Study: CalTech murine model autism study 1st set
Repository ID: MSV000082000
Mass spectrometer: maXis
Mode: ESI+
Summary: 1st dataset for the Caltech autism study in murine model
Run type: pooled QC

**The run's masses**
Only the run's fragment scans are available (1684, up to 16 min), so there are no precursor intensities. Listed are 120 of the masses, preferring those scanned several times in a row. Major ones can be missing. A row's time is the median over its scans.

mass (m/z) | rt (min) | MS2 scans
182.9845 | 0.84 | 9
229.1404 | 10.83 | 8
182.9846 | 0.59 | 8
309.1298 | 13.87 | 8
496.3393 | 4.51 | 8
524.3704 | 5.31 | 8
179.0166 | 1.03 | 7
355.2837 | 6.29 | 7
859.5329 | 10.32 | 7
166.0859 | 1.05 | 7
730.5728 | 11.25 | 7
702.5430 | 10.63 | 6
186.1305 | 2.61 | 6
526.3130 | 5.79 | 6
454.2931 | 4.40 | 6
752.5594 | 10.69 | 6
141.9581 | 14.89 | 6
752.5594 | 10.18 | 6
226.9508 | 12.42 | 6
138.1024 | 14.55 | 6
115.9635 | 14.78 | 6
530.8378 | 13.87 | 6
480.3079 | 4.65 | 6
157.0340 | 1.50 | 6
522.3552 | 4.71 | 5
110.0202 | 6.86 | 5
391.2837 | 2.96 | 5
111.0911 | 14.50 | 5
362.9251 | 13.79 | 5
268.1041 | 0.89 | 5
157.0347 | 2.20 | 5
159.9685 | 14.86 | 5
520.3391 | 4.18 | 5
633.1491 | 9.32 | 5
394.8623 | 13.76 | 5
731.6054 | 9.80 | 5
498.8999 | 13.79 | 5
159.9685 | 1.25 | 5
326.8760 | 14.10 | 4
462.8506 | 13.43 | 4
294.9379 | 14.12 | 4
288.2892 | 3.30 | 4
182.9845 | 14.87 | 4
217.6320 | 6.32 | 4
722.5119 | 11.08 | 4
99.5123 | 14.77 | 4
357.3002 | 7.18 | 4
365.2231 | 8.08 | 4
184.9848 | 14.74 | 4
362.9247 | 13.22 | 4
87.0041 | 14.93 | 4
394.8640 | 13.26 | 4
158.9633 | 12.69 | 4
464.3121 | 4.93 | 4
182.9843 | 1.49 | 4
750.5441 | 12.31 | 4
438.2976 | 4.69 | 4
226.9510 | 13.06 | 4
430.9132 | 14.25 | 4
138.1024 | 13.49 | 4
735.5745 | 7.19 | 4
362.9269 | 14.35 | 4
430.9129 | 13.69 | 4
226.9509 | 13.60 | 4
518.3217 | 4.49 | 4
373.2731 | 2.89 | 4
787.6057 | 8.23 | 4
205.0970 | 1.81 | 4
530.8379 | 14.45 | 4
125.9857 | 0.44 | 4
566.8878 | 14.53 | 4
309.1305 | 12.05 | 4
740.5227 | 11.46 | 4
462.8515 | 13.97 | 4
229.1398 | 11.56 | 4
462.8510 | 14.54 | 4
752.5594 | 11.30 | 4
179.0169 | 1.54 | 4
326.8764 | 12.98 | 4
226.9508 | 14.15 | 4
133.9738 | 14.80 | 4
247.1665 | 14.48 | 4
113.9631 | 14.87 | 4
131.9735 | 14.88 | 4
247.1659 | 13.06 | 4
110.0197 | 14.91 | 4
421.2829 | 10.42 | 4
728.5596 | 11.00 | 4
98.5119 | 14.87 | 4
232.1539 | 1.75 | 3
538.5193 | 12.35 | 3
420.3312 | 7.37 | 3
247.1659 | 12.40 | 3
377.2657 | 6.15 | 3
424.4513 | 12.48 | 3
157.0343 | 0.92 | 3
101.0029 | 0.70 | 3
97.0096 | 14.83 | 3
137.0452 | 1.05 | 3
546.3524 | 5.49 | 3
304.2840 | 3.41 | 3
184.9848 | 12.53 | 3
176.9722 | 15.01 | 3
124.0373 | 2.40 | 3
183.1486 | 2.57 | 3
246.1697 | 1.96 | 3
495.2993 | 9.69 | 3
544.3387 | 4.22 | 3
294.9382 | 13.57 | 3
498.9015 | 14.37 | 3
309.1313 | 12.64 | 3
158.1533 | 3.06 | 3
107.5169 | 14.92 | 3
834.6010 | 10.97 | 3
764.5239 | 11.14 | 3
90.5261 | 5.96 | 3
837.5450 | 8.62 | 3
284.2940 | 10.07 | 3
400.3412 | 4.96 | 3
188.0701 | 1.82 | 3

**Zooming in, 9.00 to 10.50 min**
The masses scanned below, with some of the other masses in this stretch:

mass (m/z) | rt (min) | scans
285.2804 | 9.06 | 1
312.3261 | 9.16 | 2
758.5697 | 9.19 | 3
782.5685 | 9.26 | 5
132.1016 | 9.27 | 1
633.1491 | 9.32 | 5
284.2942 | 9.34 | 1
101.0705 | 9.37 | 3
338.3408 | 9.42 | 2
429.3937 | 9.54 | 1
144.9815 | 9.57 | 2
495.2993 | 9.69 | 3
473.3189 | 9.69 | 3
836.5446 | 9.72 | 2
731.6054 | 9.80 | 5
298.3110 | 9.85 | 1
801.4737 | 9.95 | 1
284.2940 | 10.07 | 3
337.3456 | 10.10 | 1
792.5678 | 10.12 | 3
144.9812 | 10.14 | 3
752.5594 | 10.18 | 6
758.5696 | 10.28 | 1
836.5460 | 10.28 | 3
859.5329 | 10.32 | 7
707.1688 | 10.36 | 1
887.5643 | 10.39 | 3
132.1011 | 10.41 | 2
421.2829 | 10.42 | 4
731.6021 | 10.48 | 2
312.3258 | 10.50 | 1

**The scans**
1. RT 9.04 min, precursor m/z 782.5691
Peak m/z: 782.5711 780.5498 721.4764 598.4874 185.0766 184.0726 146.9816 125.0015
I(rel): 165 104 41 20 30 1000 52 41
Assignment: Tentative composition C44H81NO8P+.
Peaks: 184.0726 C5H15NO4P+; 782.5711 C44H81NO8P+ precursor

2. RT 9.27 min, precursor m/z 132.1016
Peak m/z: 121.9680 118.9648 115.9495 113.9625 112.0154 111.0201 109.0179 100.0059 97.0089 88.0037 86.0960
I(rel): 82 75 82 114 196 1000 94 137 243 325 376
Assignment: Ion C6H14NO2+, likely [M+H]+ of C6H13NO2; structure open. Much of the strong signal is not assigned to this ion.

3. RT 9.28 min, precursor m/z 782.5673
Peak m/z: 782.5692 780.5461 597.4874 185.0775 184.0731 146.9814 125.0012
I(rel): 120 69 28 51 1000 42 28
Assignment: Tentative composition C44H81NO8P+. Likely class: Glycerophospholipids.
Peaks: 184.0731 C5H15NO4P+; 782.5692 C44H81NO8P+ precursor

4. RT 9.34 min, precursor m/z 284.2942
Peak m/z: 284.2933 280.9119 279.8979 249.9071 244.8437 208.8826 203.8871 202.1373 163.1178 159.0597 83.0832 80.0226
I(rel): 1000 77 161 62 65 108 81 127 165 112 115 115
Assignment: Tentative composition C18H38NO+.

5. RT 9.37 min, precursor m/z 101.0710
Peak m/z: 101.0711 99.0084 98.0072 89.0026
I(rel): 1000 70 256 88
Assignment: Tentative composition C4H9N2O+. This scan alone may not settle the call.

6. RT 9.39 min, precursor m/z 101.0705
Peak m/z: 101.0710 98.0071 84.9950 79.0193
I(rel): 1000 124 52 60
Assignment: Tentative composition C4H9N2O+.

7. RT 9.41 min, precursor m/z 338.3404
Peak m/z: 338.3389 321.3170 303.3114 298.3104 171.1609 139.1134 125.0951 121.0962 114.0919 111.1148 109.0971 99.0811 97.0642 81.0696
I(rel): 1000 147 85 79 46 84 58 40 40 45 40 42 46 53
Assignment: Tentative composition C22H44NO+.

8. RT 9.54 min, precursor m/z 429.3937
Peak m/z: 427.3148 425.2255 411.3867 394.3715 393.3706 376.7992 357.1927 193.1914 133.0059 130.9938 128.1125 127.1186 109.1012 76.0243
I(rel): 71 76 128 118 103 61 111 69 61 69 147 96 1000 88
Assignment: Tentative composition C26H53O4+.
Peaks: 109.1012 C8H13+; 393.3706 C26H49O2+ loss of 2 H2O

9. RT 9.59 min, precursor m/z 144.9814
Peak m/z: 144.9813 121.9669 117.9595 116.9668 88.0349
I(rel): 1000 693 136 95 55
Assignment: Reads as inorganic or metal-containing ion.

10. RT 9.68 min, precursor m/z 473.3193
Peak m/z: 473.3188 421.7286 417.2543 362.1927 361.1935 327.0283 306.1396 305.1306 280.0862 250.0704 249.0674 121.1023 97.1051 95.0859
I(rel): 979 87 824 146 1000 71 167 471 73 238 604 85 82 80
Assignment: Ion C29H46O3P+, likely [M+H]+ of C29H45O3P; structure open.
Peaks: 95.0859 C7H11+; 305.1306 C17H22O3P+ loss of C12H24; 361.1935 C21H30O3P+ loss of C8H16; 417.2543 C25H38O3P+ loss of C4H8; 473.3188 C29H46O3P+ precursor
Chance of each structure for C29H45O3P [M+H]+: CC(C)(C)c1ccc(OP(C)(=O)Oc2ccc(C(C)(C)C)cc2C(C)(C)C)c(C(C)(C)C)c1: 0.25; bis(2,4-ditert-butylphenyl) methyl phosphite, COP(Oc1ccc(C(C)(C)C)cc1C(C)(C)C)Oc1ccc(C(C)(C)C)cc1C(C)(C)C: 0.14; Cc1cc(C(C)(C)C)c(OP(O)Oc2ccc(C(C)(C)C)cc2C(C)(C)C)c(C(C)(C)C)c1: 0.11; none of these: 0.50

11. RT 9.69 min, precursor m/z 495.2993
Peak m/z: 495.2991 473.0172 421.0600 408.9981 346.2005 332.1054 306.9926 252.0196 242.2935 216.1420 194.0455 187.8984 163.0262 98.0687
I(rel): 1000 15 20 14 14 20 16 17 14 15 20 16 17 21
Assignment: Elutes with scan 10, and together they fit one molecule, C29H45O3P, as [M+H]+ there and [M+Na]+ here. That would make the ion C29H45NaO3P+.

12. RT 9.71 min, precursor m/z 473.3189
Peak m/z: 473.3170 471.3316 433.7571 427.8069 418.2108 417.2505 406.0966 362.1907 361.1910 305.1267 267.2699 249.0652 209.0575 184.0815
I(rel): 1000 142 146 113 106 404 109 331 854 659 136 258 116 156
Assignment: Ion formula C29H46O3P+; adduct and structure open. This scan alone may not settle the call.

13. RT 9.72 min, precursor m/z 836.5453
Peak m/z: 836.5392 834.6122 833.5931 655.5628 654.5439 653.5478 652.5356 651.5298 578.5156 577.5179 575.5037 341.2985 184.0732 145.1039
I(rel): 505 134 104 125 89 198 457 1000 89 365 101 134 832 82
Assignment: Ion formula C46H79NO10P+; adduct and structure open.

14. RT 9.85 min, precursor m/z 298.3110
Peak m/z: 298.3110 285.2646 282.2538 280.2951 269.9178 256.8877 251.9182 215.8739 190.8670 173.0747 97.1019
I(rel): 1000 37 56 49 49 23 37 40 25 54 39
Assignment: Tentative composition C19H40NO+.

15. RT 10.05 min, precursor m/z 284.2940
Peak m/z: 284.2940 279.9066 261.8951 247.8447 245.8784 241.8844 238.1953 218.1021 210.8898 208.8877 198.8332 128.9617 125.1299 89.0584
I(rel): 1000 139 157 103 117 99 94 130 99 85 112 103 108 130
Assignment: Tentative composition C18H38NO+. Much of the strong signal is not assigned to this ion.

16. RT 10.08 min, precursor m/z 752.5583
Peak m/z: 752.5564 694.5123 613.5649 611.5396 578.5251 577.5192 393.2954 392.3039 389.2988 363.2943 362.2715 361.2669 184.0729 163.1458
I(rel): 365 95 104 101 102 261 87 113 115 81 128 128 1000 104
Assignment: Tentative composition C43H79NO7P+.
Peaks: 184.0729 C5H15NO4P+; 577.5192 C37H69O4+ loss of C6H10NO3P; 611.5396 C41H71O3+ loss of C2H8NO4P; 694.5123 C40H73NO6P+ loss of C3H6O; 752.5564 C43H79NO7P+ precursor

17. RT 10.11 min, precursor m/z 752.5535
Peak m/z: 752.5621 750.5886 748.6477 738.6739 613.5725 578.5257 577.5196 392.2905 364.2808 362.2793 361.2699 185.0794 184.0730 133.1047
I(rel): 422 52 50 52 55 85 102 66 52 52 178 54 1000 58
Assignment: Tentative composition C43H79NO7P+.
Peaks: 184.0730 C5H15NO4P+; 185.0794 C9H13O4+; 361.2699 C23H37O3+; 362.2793 C19H41NO3P+; 752.5621 C43H79NO7P+ precursor

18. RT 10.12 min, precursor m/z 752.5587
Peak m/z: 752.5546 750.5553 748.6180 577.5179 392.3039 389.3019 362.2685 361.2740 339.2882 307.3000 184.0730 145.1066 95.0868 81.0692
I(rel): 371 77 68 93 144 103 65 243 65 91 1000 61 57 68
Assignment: Tentative composition C43H79NO7P+.
Peaks: 81.0692 C6H9+; 184.0730 C5H15NO4P+; 307.3000 C21H39O+; 339.2882 C21H39O3+; 361.2740 C23H37O3+; 362.2685 C22H36NO3+; 389.3019 C25H41O3+; 577.5179 C37H69O4+ loss of C6H10NO3P; 752.5546 C43H79NO7P+ precursor

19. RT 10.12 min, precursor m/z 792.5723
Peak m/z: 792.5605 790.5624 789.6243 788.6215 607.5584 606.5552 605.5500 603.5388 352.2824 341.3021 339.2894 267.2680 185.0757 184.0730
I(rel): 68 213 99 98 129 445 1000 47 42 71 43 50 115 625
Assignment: Tentative composition C42H83NO10P+. This spectrum alone may not be enough to confirm it.
Peaks: 184.0730 C5H15NO4P+; 267.2680 C18H35O+; 339.2894 C21H39O3+; 341.3021 C21H41O3+; 352.2824 C21H38NO3+; 605.5500 C39H73O4+ loss of C3H10NO6P

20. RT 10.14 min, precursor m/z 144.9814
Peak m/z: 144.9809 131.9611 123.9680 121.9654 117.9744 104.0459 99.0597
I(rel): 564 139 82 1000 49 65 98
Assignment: Reads as inorganic or metal-containing ion.

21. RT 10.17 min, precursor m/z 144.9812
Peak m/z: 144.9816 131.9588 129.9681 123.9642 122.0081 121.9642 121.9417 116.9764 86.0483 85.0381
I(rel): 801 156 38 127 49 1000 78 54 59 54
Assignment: Reads as inorganic or metal-containing ion.

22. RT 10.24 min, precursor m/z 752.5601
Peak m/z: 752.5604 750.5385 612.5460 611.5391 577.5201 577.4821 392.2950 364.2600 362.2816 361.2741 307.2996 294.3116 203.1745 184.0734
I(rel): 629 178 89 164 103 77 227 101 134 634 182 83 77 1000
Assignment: Tentative composition C43H79NO7P+.
Peaks: 184.0734 C5H15NO4P+; 307.2996 C21H39O+; 361.2741 C23H37O3+; 392.2950 C27H38NO+; 611.5391 C41H71O3+ loss of C2H8NO4P; 612.5460 C37H75NO3P+ loss of C6H4O4; 752.5604 C43H79NO7P+ precursor

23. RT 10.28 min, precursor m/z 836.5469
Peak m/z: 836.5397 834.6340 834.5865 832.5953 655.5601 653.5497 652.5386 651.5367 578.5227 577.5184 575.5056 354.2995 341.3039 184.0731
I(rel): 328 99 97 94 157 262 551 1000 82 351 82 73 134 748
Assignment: Ion formula C46H79NO10P+; adduct and structure open.
Peaks: 184.0731 C5H15NO4P+; 341.3039 C21H41O3+; 354.2995 C21H40NO3+; 577.5184 C37H69O4+; 652.5386 C39H75NO4P+ loss of C7H4O6; 653.5497 C43H73O4+ loss of C3H6NO6P; 836.5397 C46H79NO10P+ precursor

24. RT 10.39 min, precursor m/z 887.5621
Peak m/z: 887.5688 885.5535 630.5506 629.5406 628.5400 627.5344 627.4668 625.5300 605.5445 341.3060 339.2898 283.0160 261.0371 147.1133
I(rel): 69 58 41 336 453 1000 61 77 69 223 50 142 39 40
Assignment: Tentatively the lipid PI 38:4 (C47H83O13P, [M+H]+).
Peaks: 283.0160 C15H8O4P+; 339.2898 C21H39O3+; 341.3060 C21H41O3+; 605.5445 C39H73O4+; 627.5344 C41H71O4+; 887.5688 C47H84O13P+ precursor

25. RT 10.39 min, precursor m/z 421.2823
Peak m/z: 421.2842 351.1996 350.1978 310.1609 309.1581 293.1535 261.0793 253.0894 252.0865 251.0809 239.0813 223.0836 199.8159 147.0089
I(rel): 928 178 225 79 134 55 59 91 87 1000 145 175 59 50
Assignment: Ion C27H37N2O2+, likely [M+H]+ of C27H36N2O2; structure open. This scan alone may not settle the call.
Peaks: 239.0813 C14H11N2O2+ loss of C13H26; 251.0809 C15H11N2O2+ loss of C12H26; 293.1535 C20H21O2+ loss of C7H16N2; 309.1581 C19H21N2O2+ loss of C8H16; 350.1978 C22H26N2O2+•; 421.2842 C27H37N2O2+ precursor
Chance of each structure for C27H36N2O2 [M+H]+: 1-(2-ethylhexylamino)-4-(pentylamino)anthracene-9,10-dione, CCCCCNc1ccc(NCC(CC)CCCC)c2c1C(=O)c1ccccc1C2=O: 0.31; CCCCC(CC)CNc1ccc(NCCC(C)C)c2c1C(=O)c1ccccc1C2=O: 0.11; none of these: 0.58

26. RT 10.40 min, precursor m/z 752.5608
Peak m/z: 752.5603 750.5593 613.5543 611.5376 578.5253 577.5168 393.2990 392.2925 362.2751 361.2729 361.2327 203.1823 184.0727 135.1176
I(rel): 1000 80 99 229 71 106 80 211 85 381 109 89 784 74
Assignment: Tentative composition C43H79NO7P+.
Peaks: 184.0727 C5H15NO4P+; 361.2729 C23H37O3+; 393.2990 C24H41O4+; 577.5168 C37H69O4+ loss of C6H10NO3P; 611.5376 C41H71O3+ loss of C2H8NO4P; 613.5543 C41H73O3+ loss of C2H6NO4P; 752.5603 C43H79NO7P+ precursor

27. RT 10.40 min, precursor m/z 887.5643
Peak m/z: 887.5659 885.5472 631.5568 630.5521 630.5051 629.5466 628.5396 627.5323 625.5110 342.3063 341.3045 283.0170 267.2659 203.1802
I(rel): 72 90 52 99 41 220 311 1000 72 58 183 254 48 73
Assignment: Tentatively the lipid PI 38:4 (C47H83O13P, [M+H]+). This scan alone may not settle the call.
Peaks: 203.1802 C15H23+; 267.2659 C18H35O+; 341.3045 C21H41O3+; 627.5323 C41H71O4+; 628.5396 C41H72O4+•; 629.5466 C41H73O4+; 887.5659 C47H84O13P+ precursor

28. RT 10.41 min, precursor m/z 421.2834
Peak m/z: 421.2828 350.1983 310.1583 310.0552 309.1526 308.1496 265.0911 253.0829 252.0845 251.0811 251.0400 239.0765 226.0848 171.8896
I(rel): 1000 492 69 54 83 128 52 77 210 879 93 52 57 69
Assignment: Ion C27H37N2O2+, likely [M+H]+ of C27H36N2O2; structure open.
Peaks: 226.0848 C14H12NO2+ loss of C13H25N; 251.0811 C15H11N2O2+ loss of C12H26; 308.1496 C19H20N2O2+•; 350.1983 C22H26N2O2+•; 421.2828 C27H37N2O2+ precursor
Chance of each structure for C27H36N2O2 [M+H]+: 1-(2-ethylhexylamino)-4-(pentylamino)anthracene-9,10-dione, CCCCCNc1ccc(NCC(CC)CCCC)c2c1C(=O)c1ccccc1C2=O: 0.15; CCCCC(CC)CNc1ccc(NCCC(C)C)c2c1C(=O)c1ccccc1C2=O: 0.14; none of these: 0.71

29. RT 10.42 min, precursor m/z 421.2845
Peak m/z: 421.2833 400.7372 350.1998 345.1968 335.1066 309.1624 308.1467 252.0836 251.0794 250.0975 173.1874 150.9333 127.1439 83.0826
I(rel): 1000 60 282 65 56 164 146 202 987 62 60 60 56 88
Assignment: Ion C27H37N2O2+, likely [M+H]+ of C27H36N2O2; structure open.
Peaks: 251.0794 C15H11N2O2+ loss of C12H26; 350.1998 C22H26N2O2+•; 421.2833 C27H37N2O2+ precursor
Chance of each structure for C27H36N2O2 [M+H]+: 1-(2-ethylhexylamino)-4-(pentylamino)anthracene-9,10-dione, CCCCCNc1ccc(NCC(CC)CCCC)c2c1C(=O)c1ccccc1C2=O: 0.38; CCCCC(CC)CNc1ccc(NCCC(C)C)c2c1C(=O)c1ccccc1C2=O: 0.13; none of these: 0.49

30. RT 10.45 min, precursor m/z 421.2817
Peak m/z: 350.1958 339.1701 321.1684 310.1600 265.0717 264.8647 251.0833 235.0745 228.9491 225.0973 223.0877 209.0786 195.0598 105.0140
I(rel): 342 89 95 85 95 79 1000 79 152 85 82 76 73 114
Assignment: Ion formula C27H37N2O2+; adduct and structure open. This scan alone may not settle the call.

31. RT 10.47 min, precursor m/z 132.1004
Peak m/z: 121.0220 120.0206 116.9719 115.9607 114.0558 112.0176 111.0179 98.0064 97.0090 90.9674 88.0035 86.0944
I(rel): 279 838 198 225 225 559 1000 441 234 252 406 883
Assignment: Ion formula C6H14NO2+; adduct and structure open. Much of the strong signal is not assigned to this ion.

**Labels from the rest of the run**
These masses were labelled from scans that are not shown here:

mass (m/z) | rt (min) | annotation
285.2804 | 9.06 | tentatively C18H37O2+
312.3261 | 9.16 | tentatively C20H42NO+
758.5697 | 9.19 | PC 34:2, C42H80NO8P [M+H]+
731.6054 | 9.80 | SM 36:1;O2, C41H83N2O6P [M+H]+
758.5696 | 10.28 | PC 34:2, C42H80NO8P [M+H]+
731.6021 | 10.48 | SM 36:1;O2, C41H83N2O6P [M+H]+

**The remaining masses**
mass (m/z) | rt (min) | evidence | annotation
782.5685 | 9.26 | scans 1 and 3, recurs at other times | tentatively C44H81NO8P+ (perhaps background, or a peak's tail)
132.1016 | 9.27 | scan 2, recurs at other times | probably C6H13NO2 [M+H]+ (the spectrum may be mixed) (perhaps background, or a peak's tail)
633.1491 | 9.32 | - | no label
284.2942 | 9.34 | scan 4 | tentatively C18H38NO+
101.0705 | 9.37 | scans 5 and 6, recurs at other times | tentatively C4H9N2O+ (perhaps background, or a peak's tail)
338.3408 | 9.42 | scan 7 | tentatively C22H44NO+
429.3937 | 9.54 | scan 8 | tentatively C26H53O4+
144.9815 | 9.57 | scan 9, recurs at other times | probably an inorganic or metal-containing ion (perhaps background, or a peak's tail)
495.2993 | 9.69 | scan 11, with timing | probably [M+Na]+ of the molecule that gives 473.3189 (C29H45O3P)
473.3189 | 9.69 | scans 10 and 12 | probably C29H45O3P [M+H]+
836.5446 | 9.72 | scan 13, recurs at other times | probably C46H79NO10P+ (perhaps background, or a peak's tail)
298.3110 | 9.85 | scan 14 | tentatively C19H40NO+
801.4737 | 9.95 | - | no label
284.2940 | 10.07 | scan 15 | tentatively C18H38NO+ (the spectrum may be mixed)
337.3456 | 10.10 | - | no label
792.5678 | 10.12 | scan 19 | tentatively C42H83NO10P+
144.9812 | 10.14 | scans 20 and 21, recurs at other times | probably an inorganic or metal-containing ion (perhaps background, or a peak's tail)
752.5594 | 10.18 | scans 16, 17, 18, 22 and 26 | tentatively C43H79NO7P+
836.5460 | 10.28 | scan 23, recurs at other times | C46H79NO10P+ (perhaps background, or a peak's tail)
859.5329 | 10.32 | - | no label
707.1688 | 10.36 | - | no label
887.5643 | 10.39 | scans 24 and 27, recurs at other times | tentatively PI 38:4, C47H83O13P [M+H]+ (perhaps background, or a peak's tail)
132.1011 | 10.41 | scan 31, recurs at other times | probably C6H14NO2+ (the spectrum may be mixed) (perhaps background, or a peak's tail)
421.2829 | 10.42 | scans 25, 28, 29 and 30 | probably C27H36N2O2 [M+H]+
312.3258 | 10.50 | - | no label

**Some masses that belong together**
- At 9.69 min, 2 masses probably come from one molecule, C29H45O3P: 473.3189 [M+H]+ and 495.2993 [M+Na]+.